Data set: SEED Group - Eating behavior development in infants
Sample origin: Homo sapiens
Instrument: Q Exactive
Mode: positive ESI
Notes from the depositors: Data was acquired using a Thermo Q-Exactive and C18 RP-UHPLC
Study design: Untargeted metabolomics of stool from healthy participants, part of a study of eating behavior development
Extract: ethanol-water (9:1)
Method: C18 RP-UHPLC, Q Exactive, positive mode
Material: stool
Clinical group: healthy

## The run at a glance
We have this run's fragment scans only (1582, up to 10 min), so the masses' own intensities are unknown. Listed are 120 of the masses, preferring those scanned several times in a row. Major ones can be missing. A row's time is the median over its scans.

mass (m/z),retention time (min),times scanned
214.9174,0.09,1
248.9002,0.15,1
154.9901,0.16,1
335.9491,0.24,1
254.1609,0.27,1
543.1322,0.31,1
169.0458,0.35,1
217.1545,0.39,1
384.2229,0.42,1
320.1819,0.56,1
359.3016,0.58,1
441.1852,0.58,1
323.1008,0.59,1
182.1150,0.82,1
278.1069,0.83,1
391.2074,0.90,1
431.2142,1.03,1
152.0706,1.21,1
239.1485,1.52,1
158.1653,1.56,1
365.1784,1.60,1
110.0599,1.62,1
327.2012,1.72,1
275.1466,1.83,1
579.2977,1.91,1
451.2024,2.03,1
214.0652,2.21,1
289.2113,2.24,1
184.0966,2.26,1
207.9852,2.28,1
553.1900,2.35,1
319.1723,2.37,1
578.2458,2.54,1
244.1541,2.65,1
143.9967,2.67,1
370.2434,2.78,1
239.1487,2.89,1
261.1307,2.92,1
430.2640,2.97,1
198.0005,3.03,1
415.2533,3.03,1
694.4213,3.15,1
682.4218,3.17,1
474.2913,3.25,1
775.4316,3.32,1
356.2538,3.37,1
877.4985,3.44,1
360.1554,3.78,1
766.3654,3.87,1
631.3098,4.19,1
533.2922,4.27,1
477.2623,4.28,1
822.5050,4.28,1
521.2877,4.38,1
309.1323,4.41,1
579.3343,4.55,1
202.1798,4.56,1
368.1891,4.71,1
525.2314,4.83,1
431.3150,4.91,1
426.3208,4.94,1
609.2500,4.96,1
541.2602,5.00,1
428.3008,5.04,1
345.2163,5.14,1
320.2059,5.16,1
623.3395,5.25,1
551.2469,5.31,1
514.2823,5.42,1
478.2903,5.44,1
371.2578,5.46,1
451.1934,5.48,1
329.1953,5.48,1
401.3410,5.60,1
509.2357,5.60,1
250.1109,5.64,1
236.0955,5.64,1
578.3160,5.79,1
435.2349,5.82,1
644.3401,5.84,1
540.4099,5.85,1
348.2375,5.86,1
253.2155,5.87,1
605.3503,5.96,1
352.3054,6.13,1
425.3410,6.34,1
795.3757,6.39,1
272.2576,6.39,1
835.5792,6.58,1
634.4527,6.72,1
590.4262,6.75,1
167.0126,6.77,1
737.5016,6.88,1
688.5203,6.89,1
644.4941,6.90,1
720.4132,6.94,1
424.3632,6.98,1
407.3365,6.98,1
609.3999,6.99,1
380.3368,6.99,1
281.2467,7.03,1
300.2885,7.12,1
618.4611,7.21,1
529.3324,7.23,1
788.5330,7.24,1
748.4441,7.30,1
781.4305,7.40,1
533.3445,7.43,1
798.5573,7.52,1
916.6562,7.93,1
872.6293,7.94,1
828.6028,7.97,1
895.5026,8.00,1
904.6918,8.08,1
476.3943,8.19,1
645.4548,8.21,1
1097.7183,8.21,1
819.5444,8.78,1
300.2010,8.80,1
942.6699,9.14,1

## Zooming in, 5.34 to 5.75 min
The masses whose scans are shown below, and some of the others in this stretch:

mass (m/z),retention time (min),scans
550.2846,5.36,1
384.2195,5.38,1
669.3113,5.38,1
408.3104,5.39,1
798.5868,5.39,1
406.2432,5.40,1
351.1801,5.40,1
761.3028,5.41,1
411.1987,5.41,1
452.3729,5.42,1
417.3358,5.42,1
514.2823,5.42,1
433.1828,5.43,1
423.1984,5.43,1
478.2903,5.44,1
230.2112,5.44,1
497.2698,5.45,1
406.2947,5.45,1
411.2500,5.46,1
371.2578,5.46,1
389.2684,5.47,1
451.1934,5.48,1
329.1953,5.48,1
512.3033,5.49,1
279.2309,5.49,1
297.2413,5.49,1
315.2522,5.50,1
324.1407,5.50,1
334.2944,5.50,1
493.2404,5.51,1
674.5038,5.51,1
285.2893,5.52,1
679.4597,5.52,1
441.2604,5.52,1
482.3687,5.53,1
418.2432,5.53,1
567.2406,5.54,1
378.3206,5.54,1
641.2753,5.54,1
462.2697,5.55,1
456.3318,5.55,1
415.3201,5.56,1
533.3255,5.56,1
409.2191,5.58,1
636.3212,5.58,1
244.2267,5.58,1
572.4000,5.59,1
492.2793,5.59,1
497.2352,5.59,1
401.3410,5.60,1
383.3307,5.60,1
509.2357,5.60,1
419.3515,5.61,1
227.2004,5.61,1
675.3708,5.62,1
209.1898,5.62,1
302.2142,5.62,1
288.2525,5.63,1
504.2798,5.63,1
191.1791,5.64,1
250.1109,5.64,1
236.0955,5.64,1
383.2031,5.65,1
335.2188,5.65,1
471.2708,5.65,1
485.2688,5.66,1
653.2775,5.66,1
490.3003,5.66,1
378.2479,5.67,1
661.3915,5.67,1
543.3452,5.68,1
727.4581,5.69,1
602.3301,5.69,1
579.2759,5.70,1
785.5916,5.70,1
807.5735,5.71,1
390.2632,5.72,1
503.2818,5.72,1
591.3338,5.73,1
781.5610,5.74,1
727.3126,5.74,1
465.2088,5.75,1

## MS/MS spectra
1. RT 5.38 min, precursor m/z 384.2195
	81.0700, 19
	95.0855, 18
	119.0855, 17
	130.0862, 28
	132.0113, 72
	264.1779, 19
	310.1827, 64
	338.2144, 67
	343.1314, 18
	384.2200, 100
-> Ion C20H34NO4S+, likely [M+H]+ of C20H33NO4S; structure open. (p = 0.96).
Assigned peaks:
- m/z 81.0700 C6H9+
- m/z 95.0855 C7H11+
- m/z 119.0855 C9H11+
- m/z 130.0862 C6H12NO2+
- m/z 132.0113 C4H6NO2S+
- m/z 264.1779 C16H26NS+
- m/z 310.1827 C17H28NO2S+
- m/z 338.2144 C19H32NO2S+
- m/z 384.2200 precursor

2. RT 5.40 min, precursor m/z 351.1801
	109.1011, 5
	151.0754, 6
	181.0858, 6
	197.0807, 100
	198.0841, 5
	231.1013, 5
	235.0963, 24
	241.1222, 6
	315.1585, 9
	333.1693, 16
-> Composition C19H27O6+; not identified further. (p = 0.99).
Assigned peaks:
- m/z 109.1011 C8H13+
- m/z 151.0754 C9H11O2+
- m/z 181.0858 C10H13O3+
- m/z 197.0807 C10H13O4+
- m/z 231.1013 C14H15O3+
- m/z 235.0963 C13H15O4+
- m/z 241.1222 C16H17O2+
- m/z 315.1585 C19H23O4+
- m/z 333.1693 C19H25O5+

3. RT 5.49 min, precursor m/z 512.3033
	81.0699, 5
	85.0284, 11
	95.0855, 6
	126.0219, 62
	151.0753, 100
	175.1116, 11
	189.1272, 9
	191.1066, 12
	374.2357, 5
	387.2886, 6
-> Ion C27H46NO6S+, likely [M+H]+ of C27H45NO6S; structure open. (p = 0.82).
Assigned peaks:
- m/z 81.0699 C6H9+
- m/z 85.0284 C4H5O2+
- m/z 95.0855 C7H11+
- m/z 126.0219 C2H8NO3S+
- m/z 151.0753 C9H11O2+
- m/z 175.1116 C12H15O+
- m/z 189.1272 C13H17O+
- m/z 191.1066 C12H15O2+
- m/z 374.2357 C19H36NO4S+
- m/z 387.2886 C25H39O3+
Candidates for C27H45NO6S [M+H]+, with the chance of each:
- 17% Cc1c(O)cc2c(c1C)OC(C)(CCCC(C)CCCC(C)CCC(=O)NCCS(=O)(=O)O)CC2 (in silico)
- 83% something else

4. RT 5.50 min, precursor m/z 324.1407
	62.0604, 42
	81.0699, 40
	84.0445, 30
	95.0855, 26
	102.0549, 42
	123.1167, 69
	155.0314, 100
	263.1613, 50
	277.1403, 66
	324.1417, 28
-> Ion C14H23NNaO6+, likely [M+Na]+ of C14H23NO6; structure open. (p = 0.89). Class: Fatty Acyls. This scan alone may not settle the call.
Assigned peaks:
- m/z 62.0604 C2H8NO+
- m/z 81.0699 C6H9+
- m/z 84.0445 C4H6NO+
- m/z 95.0855 C7H11+
- m/z 102.0549 C4H8NO2+
- m/z 123.1167 C9H15+
- m/z 155.0314 C5H8NaO4+
- m/z 324.1417 precursor

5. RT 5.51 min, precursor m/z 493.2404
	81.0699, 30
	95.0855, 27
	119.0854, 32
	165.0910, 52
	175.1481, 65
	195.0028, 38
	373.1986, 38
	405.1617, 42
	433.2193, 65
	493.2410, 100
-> Ion C24H38NaO9+, likely [M+Na]+ of C24H38O9; structure open. (p = 0.88).
Assigned peaks:
- m/z 81.0699 C6H9+
- m/z 95.0855 C7H11+
- m/z 119.0854 C9H11+
- m/z 165.0910 C10H13O2+
- m/z 175.1481 C13H19+
- m/z 373.1986 C20H30NaO5+
- m/z 433.2193 C22H34NaO7+
- m/z 493.2410 precursor

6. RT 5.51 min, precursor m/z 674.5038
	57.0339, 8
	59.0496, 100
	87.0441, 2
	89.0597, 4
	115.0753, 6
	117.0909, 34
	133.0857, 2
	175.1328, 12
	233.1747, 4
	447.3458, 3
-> [M+NH4]+ of C33H68O12: PPG (11), CC(O)COC(C)COC(C)COC(C)COC(C)COC(C)COC(C)COC(C)COC(C)COC(C)COC(C)CO. (p = 0.94).
Assigned peaks:
- m/z 57.0339 C3H5O+
- m/z 59.0496 C3H7O+
- m/z 89.0597 C4H9O2+ (piece *COC(C)CO)
- m/z 115.0753 C6H11O2+
- m/z 117.0909 C6H13O2+
- m/z 175.1328 C9H19O3+
Candidates for C33H68O12 [M+NH4]+, with the chance of each:
- 94% PPG (11), CC(O)COC(C)COC(C)COC(C)COC(C)COC(C)COC(C)COC(C)COC(C)COC(C)COC(C)CO
- 6% something else

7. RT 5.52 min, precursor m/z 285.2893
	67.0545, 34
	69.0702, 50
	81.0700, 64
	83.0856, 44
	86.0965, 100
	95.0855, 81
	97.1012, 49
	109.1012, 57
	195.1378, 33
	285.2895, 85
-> Ion C17H37N2O+, likely [M+H]+ of C17H36N2O; structure open. (p = 0.76).
Assigned peaks:
- m/z 67.0545 C5H7+
- m/z 69.0702 C5H9+
- m/z 81.0700 C6H9+
- m/z 83.0856 C6H11+
- m/z 86.0965 C5H12N+
- m/z 95.0855 C7H11+
- m/z 97.1012 C7H13+
- m/z 109.1012 C8H13+
- m/z 285.2895 precursor

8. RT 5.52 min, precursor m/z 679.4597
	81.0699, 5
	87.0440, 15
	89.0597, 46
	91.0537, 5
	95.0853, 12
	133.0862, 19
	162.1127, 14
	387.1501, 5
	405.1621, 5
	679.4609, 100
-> Comes out with scan 6, and together they fit one molecule, C33H68O12, as [M+NH4]+ there and [M+Na]+ here. Tentatively PPG (11), CC(O)COC(C)COC(C)COC(C)COC(C)COC(C)COC(C)COC(C)COC(C)COC(C)COC(C)CO (C33H68O12, [M+Na]+). This ion alone may not settle the call. (p = 0.60).
Assigned peaks:
- m/z 81.0699 C6H9+
- m/z 87.0440 C4H7O2+
- m/z 89.0597 C4H9O2+
- m/z 91.0537 C7H7+
- m/z 95.0853 C7H11+
- m/z 679.4609 precursor

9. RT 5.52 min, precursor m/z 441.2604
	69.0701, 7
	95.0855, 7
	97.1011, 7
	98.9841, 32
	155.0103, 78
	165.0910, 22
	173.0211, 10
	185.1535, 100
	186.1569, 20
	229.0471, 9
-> Ion formula probably C20H42O8P+. This scan alone may not settle the call. (p = 0.55).
Assigned peaks:
- m/z 69.0701 C5H9+
- m/z 95.0855 C7H11+
- m/z 97.1011 C7H13+
- m/z 98.9841 H4O4P+
- m/z 155.0103 C3H8O5P+
- m/z 165.0910 C10H13O2+
- m/z 173.0211 C3H10O6P+
- m/z 185.1535 C11H21O2+
- m/z 229.0471 C6H14O7P+

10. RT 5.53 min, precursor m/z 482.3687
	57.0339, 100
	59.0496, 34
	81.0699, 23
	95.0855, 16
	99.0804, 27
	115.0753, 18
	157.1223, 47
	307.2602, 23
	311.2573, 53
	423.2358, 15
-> Ion C24H52NO8+, likely [M+NH4]+ of C24H48O8; structure open. (p = 0.84).
Assigned peaks:
- m/z 57.0339 C3H5O+
- m/z 59.0496 C3H7O+
- m/z 81.0699 C6H9+
- m/z 95.0855 C7H11+
- m/z 99.0804 C6H11O+
- m/z 115.0753 C6H11O2+
- m/z 157.1223 C9H17O2+
Candidates for C24H48O8 [M+NH4]+, with the chance of each:
- 10% C=CCOCC(C)OCC(C)OCC(C)OCC(C)OCC(C)OCC(C)OCC(C)O (in silico)
- 8% 1,5,9,13,17,21,25,29-octaoxacyclodotriacontane, C1COCCCOCCCOCCCOCCCOCCCOCCCOCCCOC1
- 82% something else

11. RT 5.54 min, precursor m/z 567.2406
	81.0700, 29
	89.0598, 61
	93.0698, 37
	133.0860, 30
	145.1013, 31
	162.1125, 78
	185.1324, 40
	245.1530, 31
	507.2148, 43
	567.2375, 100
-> Ion formula probably C26H40NaO12+. (p = 0.59).
Assigned peaks:
- m/z 81.0700 C6H9+
- m/z 89.0598 C4H9O2+
- m/z 93.0698 C7H9+
- m/z 145.1013 C11H13+
- m/z 185.1324 C14H17+
- m/z 245.1530 C16H21O2+
- m/z 567.2375 precursor

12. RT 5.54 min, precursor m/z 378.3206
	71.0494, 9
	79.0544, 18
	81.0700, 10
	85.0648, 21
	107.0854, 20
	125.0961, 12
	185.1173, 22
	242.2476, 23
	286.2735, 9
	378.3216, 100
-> Ion formula probably C20H44NO5+. (p = 0.70).
Assigned peaks:
- m/z 71.0494 C4H7O+
- m/z 79.0544 C6H7+
- m/z 81.0700 C6H9+
- m/z 85.0648 C5H9O+
- m/z 107.0854 C8H11+
- m/z 125.0961 C8H13O+
- m/z 185.1173 C10H17O3+
- m/z 242.2476 C15H32NO+
- m/z 286.2735 C17H36NO2+
- m/z 378.3216 precursor

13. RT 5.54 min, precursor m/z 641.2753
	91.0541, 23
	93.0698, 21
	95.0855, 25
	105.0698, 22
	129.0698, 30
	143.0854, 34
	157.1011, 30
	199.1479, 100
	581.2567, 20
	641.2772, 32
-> Candidate ion formulas, none certain: C26H45N2O16+, score 0.37; C38H41O9+, score 0.11. Losses from the precursor: C2H4O2 to 581.2567. Fragments with one fitting formula: 157.1011 C12H13+, 143.0854 C11H11+, 129.0698 C10H9+, 105.0698 C8H9+, 95.0855 C7H11+, 93.0698 C7H9+, 91.0541 C7H7+.

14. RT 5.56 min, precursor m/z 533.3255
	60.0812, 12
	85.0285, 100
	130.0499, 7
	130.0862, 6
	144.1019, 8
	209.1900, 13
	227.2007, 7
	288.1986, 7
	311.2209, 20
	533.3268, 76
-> Ion C26H49N2O7S+, likely [M+H]+ of C26H48N2O7S; structure open. (p = 0.71).
Assigned peaks:
- m/z 60.0812 C3H10N+
- m/z 85.0285 C4H5O2+
- m/z 130.0499 C5H8NO3+
- m/z 130.0862 C6H12NO2+
- m/z 144.1019 C7H14NO2+
- m/z 209.1900 C14H25O+
- m/z 227.2007 C14H27O2+
- m/z 288.1986 C15H30NO2S+
- m/z 311.2209 C18H31O4+
- m/z 533.3268 precursor

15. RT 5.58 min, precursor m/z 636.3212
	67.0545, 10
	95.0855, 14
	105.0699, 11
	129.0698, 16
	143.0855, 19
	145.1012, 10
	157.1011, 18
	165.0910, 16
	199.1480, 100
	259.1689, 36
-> Candidate ion formulas, none certain: C29H50NO14+, score 0.47. Fragments with one fitting formula: 157.1011 C12H13+, 145.1012 C11H13+, 143.0855 C11H11+, 129.0698 C10H9+, 105.0699 C8H9+, 95.0855 C7H11+, 67.0545 C5H7+.

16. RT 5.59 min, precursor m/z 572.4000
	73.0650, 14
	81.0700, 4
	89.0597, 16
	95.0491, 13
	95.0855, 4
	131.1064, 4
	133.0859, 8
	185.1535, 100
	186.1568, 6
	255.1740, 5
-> Tentatively CCCCCCCCC(=O)OCCOCCOCCOCCOCCOCCOCCOCCOCCO (C27H54O11, [M+NH4]+). (p = 0.63). Class: Fatty Acyls.
Assigned peaks:
- m/z 73.0650 C4H9O+
- m/z 89.0597 C4H9O2+
- m/z 95.0491 C6H7O+
- m/z 185.1535 C11H21O2+
- m/z 255.1740 C18H23O+
Candidates for C27H54O11 [M+NH4]+, with the chance of each:
- 63% CCCCCCCCC(=O)OCCOCCOCCOCCOCCOCCOCCOCCOCCO
- 37% something else

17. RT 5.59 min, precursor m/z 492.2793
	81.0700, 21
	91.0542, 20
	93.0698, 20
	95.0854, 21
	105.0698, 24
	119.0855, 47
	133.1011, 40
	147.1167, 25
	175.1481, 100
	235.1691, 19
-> Ion C23H42NO10+, likely [M+NH4]+ of C23H38O10; structure open. (p = 0.97). Class: Carboxylic acids and derivatives.
Assigned peaks:
- m/z 81.0700 C6H9+
- m/z 91.0542 C7H7+
- m/z 93.0698 C7H9+
- m/z 95.0854 C7H11+
- m/z 105.0698 C8H9+
- m/z 119.0855 C9H11+
- m/z 147.1167 C11H15+
- m/z 175.1481 C13H19+
- m/z 235.1691 C15H23O2+

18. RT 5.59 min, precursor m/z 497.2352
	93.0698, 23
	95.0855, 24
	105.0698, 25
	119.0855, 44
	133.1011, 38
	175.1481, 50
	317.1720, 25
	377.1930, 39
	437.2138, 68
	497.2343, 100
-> Appears at about the same time as scan 17, and together they fit one molecule, C23H38O10, as [M+NH4]+ there and [M+Na]+ here. Without that clue: Losses from the precursor: C2H4O2 to 437.2138, C6H12O6 to 317.1720. Fragments with one fitting formula: 119.0855 C9H11+, 105.0698 C8H9+, 95.0855 C7H11+, 93.0698 C7H9+.

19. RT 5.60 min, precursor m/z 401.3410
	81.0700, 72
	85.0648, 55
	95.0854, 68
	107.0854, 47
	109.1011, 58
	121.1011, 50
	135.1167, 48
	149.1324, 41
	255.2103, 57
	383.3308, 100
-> Composition C27H45O2+; not identified further. (p = 0.99). Class: Steroids and steroid derivatives.
Assigned peaks:
- m/z 81.0700 C6H9+
- m/z 85.0648 C5H9O+
- m/z 95.0854 C7H11+
- m/z 107.0854 C8H11+
- m/z 109.1011 C8H13+
- m/z 121.1011 C9H13+
- m/z 135.1167 C10H15+
- m/z 149.1324 C11H17+
- m/z 255.2103 C19H27+
- m/z 383.3308 C27H43O+

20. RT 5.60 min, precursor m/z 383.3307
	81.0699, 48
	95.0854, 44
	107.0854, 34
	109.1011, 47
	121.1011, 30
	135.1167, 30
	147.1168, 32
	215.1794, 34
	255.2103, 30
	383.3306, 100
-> Composition C27H43O+; not identified further. (p = 0.97). Class: Steroids and steroid derivatives. This scan alone may not settle the call.
Assigned peaks:
- m/z 81.0699 C6H9+
- m/z 95.0854 C7H11+
- m/z 107.0854 C8H11+
- m/z 109.1011 C8H13+
- m/z 121.1011 C9H13+
- m/z 135.1167 C10H15+
- m/z 147.1168 C11H15+
- m/z 215.1794 C16H23+
- m/z 255.2103 C19H27+
- m/z 383.3306 precursor

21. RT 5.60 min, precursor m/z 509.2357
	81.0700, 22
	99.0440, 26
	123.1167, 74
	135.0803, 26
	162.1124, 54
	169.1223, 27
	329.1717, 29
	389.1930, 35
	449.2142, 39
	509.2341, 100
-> Ion C24H38NaO10+, likely [M+Na]+ of C24H38O10; structure open. (p = 0.92).
Assigned peaks:
- m/z 81.0700 C6H9+
- m/z 99.0440 C5H7O2+
- m/z 123.1167 C9H15+
- m/z 135.0803 C9H11O+
- m/z 169.1223 C10H17O2+
- m/z 329.1717 C18H26NaO4+
- m/z 389.1930 C20H30NaO6+
- m/z 449.2142 C22H34NaO8+
- m/z 509.2341 precursor

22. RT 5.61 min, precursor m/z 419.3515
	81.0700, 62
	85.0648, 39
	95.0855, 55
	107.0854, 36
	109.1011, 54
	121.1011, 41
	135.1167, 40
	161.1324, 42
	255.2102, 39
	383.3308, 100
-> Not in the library, but it fragments like Panaxadiol (CC1(C)CCCC(C)(C2CCC3(C)C2C(O)CC2C4(C)CCC(O)C(C)(C)C4CCC23C)O1) offset by -42.0470 = -C3H6. (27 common, 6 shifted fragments) So [M+H]+ of C27H46O3. Treat the relationship as a lead only.
Assigned peaks:
- m/z 81.0700 C6H9+
- m/z 85.0648 C5H9O+
- m/z 95.0855 C7H11+
- m/z 107.0854 C8H11+
- m/z 109.1011 C8H13+
- m/z 121.1011 C9H13+
- m/z 135.1167 C10H15+
- m/z 161.1324 C12H17+
- m/z 383.3308 C27H43O+

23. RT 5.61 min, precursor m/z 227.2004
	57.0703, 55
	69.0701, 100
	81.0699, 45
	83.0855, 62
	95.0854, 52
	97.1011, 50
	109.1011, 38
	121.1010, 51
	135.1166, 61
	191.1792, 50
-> Composition C14H27O2+; not identified further. (p = 1.00).
Assigned peaks:
- m/z 57.0703 C4H9+
- m/z 69.0701 C5H9+
- m/z 81.0699 C6H9+
- m/z 83.0855 C6H11+
- m/z 95.0854 C7H11+
- m/z 97.1011 C7H13+
- m/z 109.1011 C8H13+
- m/z 121.1010 C9H13+
- m/z 191.1792 C14H23+

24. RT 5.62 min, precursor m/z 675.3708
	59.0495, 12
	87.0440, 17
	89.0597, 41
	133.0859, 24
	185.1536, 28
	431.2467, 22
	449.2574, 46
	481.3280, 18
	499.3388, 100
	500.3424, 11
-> Ion formula probably C35H56NaO11+. (p = 0.60).
Assigned peaks:
- m/z 59.0495 C3H7O+
- m/z 87.0440 C4H7O2+
- m/z 89.0597 C4H9O2+
- m/z 185.1536 C11H21O2+
- m/z 431.2467 C18H39O11+
- m/z 481.3280 C29H46NaO4+
- m/z 499.3388 C29H48NaO5+

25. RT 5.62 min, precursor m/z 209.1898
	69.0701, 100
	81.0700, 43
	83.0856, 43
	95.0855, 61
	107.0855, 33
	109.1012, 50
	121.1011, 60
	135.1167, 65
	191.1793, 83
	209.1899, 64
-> Composition C14H25O+; not identified further. (p = 1.00).
Assigned peaks:
- m/z 69.0701 C5H9+
- m/z 81.0700 C6H9+
- m/z 83.0856 C6H11+
- m/z 95.0855 C7H11+
- m/z 107.0855 C8H11+
- m/z 109.1012 C8H13+
- m/z 121.1011 C9H13+
- m/z 135.1167 C10H15+
- m/z 191.1793 C14H23+
- m/z 209.1899 precursor

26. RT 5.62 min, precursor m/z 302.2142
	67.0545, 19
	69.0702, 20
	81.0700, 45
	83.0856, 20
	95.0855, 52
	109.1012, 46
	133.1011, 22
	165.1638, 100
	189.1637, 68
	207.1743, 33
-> Ion formula probably C16H32NO2S+. (p = 0.81).
Assigned peaks:
- m/z 67.0545 C5H7+
- m/z 69.0702 C5H9+
- m/z 81.0700 C6H9+
- m/z 83.0856 C6H11+
- m/z 95.0855 C7H11+
- m/z 109.1012 C8H13+
- m/z 165.1638 C12H21+
- m/z 189.1637 C14H21+
- m/z 207.1743 C14H23O+

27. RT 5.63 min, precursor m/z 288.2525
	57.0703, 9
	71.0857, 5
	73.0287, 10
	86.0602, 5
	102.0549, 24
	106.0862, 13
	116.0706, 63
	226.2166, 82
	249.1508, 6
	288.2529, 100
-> Ion C16H34NO3+, likely [M+H]+ of C16H33NO3; structure open. (p = 0.80).
Assigned peaks:
- m/z 57.0703 C4H9+
- m/z 71.0857 C5H11+
- m/z 73.0287 C3H5O2+
- m/z 86.0602 C4H8NO+
- m/z 102.0549 C4H8NO2+
- m/z 106.0862 C4H12NO2+
- m/z 116.0706 C5H10NO2+
- m/z 226.2166 C14H28NO+
- m/z 288.2529 precursor

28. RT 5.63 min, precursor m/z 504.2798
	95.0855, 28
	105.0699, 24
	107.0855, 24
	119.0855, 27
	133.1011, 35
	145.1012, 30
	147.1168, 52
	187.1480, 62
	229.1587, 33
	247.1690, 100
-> Appears at about the same time as scan 21, and the two masses fit one molecule, C24H38O10, as [M+Na]+ there and [M+NH4]+ here. That would make the ion C24H42NO10+.
Assigned peaks:
- m/z 95.0855 C7H11+
- m/z 105.0699 C8H9+
- m/z 107.0855 C8H11+
- m/z 119.0855 C9H11+
- m/z 145.1012 C11H13+
- m/z 147.1168 C11H15+
- m/z 187.1480 C14H19+
- m/z 229.1587 C16H21O+
- m/z 247.1690 C16H23O2+

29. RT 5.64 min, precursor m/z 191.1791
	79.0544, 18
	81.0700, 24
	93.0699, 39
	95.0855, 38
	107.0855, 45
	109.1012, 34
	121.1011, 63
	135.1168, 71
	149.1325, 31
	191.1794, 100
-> Composition C14H23+; not identified further. (p = 1.00).
Assigned peaks:
- m/z 79.0544 C6H7+
- m/z 81.0700 C6H9+
- m/z 93.0699 C7H9+
- m/z 95.0855 C7H11+
- m/z 107.0855 C8H11+
- m/z 109.1012 C8H13+
- m/z 121.1011 C9H13+
- m/z 135.1168 C10H15+
- m/z 149.1325 C11H17+
- m/z 191.1794 precursor

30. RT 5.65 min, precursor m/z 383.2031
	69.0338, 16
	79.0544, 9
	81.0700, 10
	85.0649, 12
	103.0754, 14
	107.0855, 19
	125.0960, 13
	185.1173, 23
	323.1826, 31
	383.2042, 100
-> Ion C18H32NaO7+, likely [M+Na]+ of C18H32O7; structure open. (p = 0.98).
Assigned peaks:
- m/z 69.0338 C4H5O+
- m/z 79.0544 C6H7+
- m/z 81.0700 C6H9+
- m/z 85.0649 C5H9O+
- m/z 103.0754 C5H11O2+
- m/z 107.0855 C8H11+
- m/z 125.0960 C8H13O+
- m/z 185.1173 C10H17O3+
- m/z 323.1826 C16H28NaO5+
- m/z 383.2042 precursor

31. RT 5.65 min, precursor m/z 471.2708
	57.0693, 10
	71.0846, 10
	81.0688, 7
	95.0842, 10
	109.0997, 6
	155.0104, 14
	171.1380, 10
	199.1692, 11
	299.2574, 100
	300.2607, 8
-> [M+H]+ of LPG 15:0, C21H43O9P. (p = 0.91).
Assigned peaks:
- m/z 57.0693 C4H9+
- m/z 71.0846 C5H11+
- m/z 155.0104 C3H8O5P+
- m/z 171.1380 C10H19O2+
- m/z 199.1692 C12H23O2+
- m/z 299.2574 C18H35O3+

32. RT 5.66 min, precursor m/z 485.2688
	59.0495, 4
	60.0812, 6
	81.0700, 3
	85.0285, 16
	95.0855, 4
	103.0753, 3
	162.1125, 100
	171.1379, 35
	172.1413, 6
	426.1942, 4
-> Fragments with one fitting formula: 85.0285 C4H5O2+, 60.0812 C3H10N+.

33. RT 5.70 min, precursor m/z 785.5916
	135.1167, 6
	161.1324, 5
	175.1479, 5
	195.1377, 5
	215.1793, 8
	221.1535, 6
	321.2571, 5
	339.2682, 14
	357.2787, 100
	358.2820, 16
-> Composition C48H81O8+; not identified further. (p = 1.00). Class: Steroids and steroid derivatives.
Assigned peaks:
- m/z 135.1167 C10H15+
- m/z 161.1324 C12H17+
- m/z 175.1479 C13H19+
- m/z 195.1377 C12H19O2+
- m/z 215.1793 C16H23+
- m/z 221.1535 C14H21O2+
- m/z 321.2571 C24H33+
- m/z 339.2682 C24H35O+
- m/z 357.2787 C24H37O2+

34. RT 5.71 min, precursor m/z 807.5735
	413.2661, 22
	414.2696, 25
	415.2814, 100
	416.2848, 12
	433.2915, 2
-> Composition C48H80NaO8+; not identified further. (p = 1.00). Class: Steroids and steroid derivatives.
Assigned peaks:
- m/z 415.2814 C24H40NaO4+

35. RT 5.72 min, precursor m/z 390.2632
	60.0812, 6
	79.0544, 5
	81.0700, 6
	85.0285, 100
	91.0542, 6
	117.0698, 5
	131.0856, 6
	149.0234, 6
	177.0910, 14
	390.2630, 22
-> Composition C23H36NO4+; not identified further. (p = 0.99).
Assigned peaks:
- m/z 60.0812 C3H10N+
- m/z 79.0544 C6H7+
- m/z 81.0700 C6H9+
- m/z 85.0285 C4H5O2+
- m/z 91.0542 C7H7+
- m/z 117.0698 C9H9+
- m/z 131.0856 C10H11+
- m/z 149.0234 C8H5O3+
- m/z 177.0910 C11H13O2+
- m/z 390.2630 precursor

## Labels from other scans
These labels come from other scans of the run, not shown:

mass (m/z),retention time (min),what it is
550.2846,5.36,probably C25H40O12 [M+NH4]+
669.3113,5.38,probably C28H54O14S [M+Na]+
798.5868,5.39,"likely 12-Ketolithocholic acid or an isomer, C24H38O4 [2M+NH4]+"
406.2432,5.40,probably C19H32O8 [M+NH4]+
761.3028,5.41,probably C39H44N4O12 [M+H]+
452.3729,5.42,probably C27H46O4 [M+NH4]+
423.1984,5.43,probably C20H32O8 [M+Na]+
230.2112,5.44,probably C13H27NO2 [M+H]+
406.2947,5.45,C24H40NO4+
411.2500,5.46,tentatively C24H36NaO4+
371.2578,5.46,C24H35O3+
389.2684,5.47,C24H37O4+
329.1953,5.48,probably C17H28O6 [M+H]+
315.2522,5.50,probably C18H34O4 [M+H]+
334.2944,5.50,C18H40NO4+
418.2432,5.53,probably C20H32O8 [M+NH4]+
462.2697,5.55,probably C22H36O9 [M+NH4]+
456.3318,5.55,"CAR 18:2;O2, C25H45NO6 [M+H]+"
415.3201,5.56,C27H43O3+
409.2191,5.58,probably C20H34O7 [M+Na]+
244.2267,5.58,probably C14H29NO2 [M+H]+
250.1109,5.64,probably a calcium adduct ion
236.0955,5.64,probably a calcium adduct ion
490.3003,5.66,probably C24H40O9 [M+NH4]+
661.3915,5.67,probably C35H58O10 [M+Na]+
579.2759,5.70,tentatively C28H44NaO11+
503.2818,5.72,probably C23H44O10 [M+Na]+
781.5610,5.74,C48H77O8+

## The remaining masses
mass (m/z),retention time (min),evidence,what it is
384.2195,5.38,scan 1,probably C20H33NO4S [M+H]+
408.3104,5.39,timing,probably [M+NH4]+ of the molecule that gives 798.5868 (likely 12-Ketolithocholic acid or an isomer)
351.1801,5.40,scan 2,C19H27O6+
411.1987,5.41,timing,probably [M+Na]+ of the molecule that gives 406.2432 (C19H32O8)
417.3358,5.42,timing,probably [M+H-H2O]+ of the molecule that gives 452.3729 (C27H46O4)
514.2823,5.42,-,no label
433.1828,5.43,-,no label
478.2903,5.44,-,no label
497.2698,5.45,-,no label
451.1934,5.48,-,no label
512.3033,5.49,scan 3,probably C27H45NO6S [M+H]+
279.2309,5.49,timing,probably [M+H-2H2O]+ of the molecule that gives 315.2522 (C18H34O4)
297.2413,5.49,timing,probably [M+H-H2O]+ of the molecule that gives 315.2522 (C18H34O4)
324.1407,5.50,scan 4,probably C14H23NO6 [M+Na]+
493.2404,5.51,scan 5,probably C24H38O9 [M+Na]+
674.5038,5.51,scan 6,"PPG (11), C33H68O12 [M+NH4]+, usually a lab contaminant"
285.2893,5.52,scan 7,probably C17H36N2O [M+H]+
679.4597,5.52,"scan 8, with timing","probably [M+Na]+ of the molecule that gives 674.5038 (PPG (11)), usually a lab contaminant"
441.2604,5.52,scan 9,tentatively C20H42O8P+
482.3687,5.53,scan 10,probably C24H48O8 [M+NH4]+
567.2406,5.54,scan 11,tentatively C26H40NaO12+
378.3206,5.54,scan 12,tentatively C20H44NO5+
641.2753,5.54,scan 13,no label
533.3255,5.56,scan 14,probably C26H48N2O7S [M+H]+
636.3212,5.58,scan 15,no label
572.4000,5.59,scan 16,"tentatively CCCCCCCCC(=O)OCCOCCOCCOCCOCCOCCOCCOCCOCCO, C27H54O11 [M+NH4]+, usually a lab contaminant"
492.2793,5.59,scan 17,probably C23H38O10 [M+NH4]+
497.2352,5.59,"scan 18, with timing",probably [M+Na]+ of the molecule that gives 492.2793 (C23H38O10)
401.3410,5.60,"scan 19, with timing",probably [M+H-H2O]+ of the molecule that gives 419.3515 (C27H46O3)
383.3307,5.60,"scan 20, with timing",probably [M+H-2H2O]+ of the molecule that gives 419.3515 (C27H46O3)
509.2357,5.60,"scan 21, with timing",probably [M+Na]+ of the molecule that gives 504.2798 (C24H38O10)
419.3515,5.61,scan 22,probably C27H46O3 [M+H]+
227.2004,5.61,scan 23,C14H27O2+
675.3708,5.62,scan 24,tentatively C35H56NaO11+
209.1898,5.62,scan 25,C14H25O+
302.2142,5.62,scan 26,tentatively C16H32NO2S+
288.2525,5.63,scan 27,probably C16H33NO3 [M+H]+
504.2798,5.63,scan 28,probably C24H38O10 [M+NH4]+
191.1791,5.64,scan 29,C14H23+
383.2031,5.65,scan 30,probably C18H32O7 [M+Na]+
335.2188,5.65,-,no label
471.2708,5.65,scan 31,"LPG 15:0, C21H43O9P [M+H]+"
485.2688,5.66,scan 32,no label
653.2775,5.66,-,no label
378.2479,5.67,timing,probably [M+NH4]+ of the molecule that gives 383.2031 (C18H32O7)
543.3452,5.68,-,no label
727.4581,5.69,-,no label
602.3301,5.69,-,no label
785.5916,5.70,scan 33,C48H81O8+
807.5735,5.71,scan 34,C48H80NaO8+
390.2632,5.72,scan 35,C23H36NO4+
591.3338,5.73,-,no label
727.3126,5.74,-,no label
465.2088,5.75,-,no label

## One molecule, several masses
- At 5.39 min, 2 masses probably come from one molecule, likely 12-Ketolithocholic acid or an isomer (C24H38O4): 798.5868 [2M+NH4]+ and 408.3104 [M+NH4]+.
- At 5.40 min, 2 masses probably come from one molecule, C19H32O8: 406.2432 [M+NH4]+ and 411.1987 [M+Na]+.
- At 5.42 min, 2 masses probably come from one molecule, C27H46O4: 452.3729 [M+NH4]+ and 417.3358 [M+H-H2O]+.
- At 5.50 min, 3 masses probably come from one molecule, C18H34O4: 315.2522 [M+H]+, 297.2413 [M+H-H2O]+ and 279.2309 [M+H-2H2O]+.
- At 5.51 min, 2 masses probably come from one molecule, PPG (11) (C33H68O12), usually a lab contaminant: 674.5038 [M+NH4]+ and 679.4597 [M+Na]+.
- At 5.59 min, 2 masses probably come from one molecule, C23H38O10: 492.2793 [M+NH4]+ and 497.2352 [M+Na]+.
- At 5.61 min, 3 masses probably come from one molecule, C27H46O3: 419.3515 [M+H]+, 401.3410 [M+H-H2O]+ and 383.3307 [M+H-2H2O]+.
- At 5.63 min, 2 masses probably come from one molecule, C24H38O10: 504.2798 [M+NH4]+ and 509.2357 [M+Na]+.
- At 5.65 min, 2 masses probably come from one molecule, C18H32O7: 383.2031 [M+Na]+ and 378.2479 [M+NH4]+.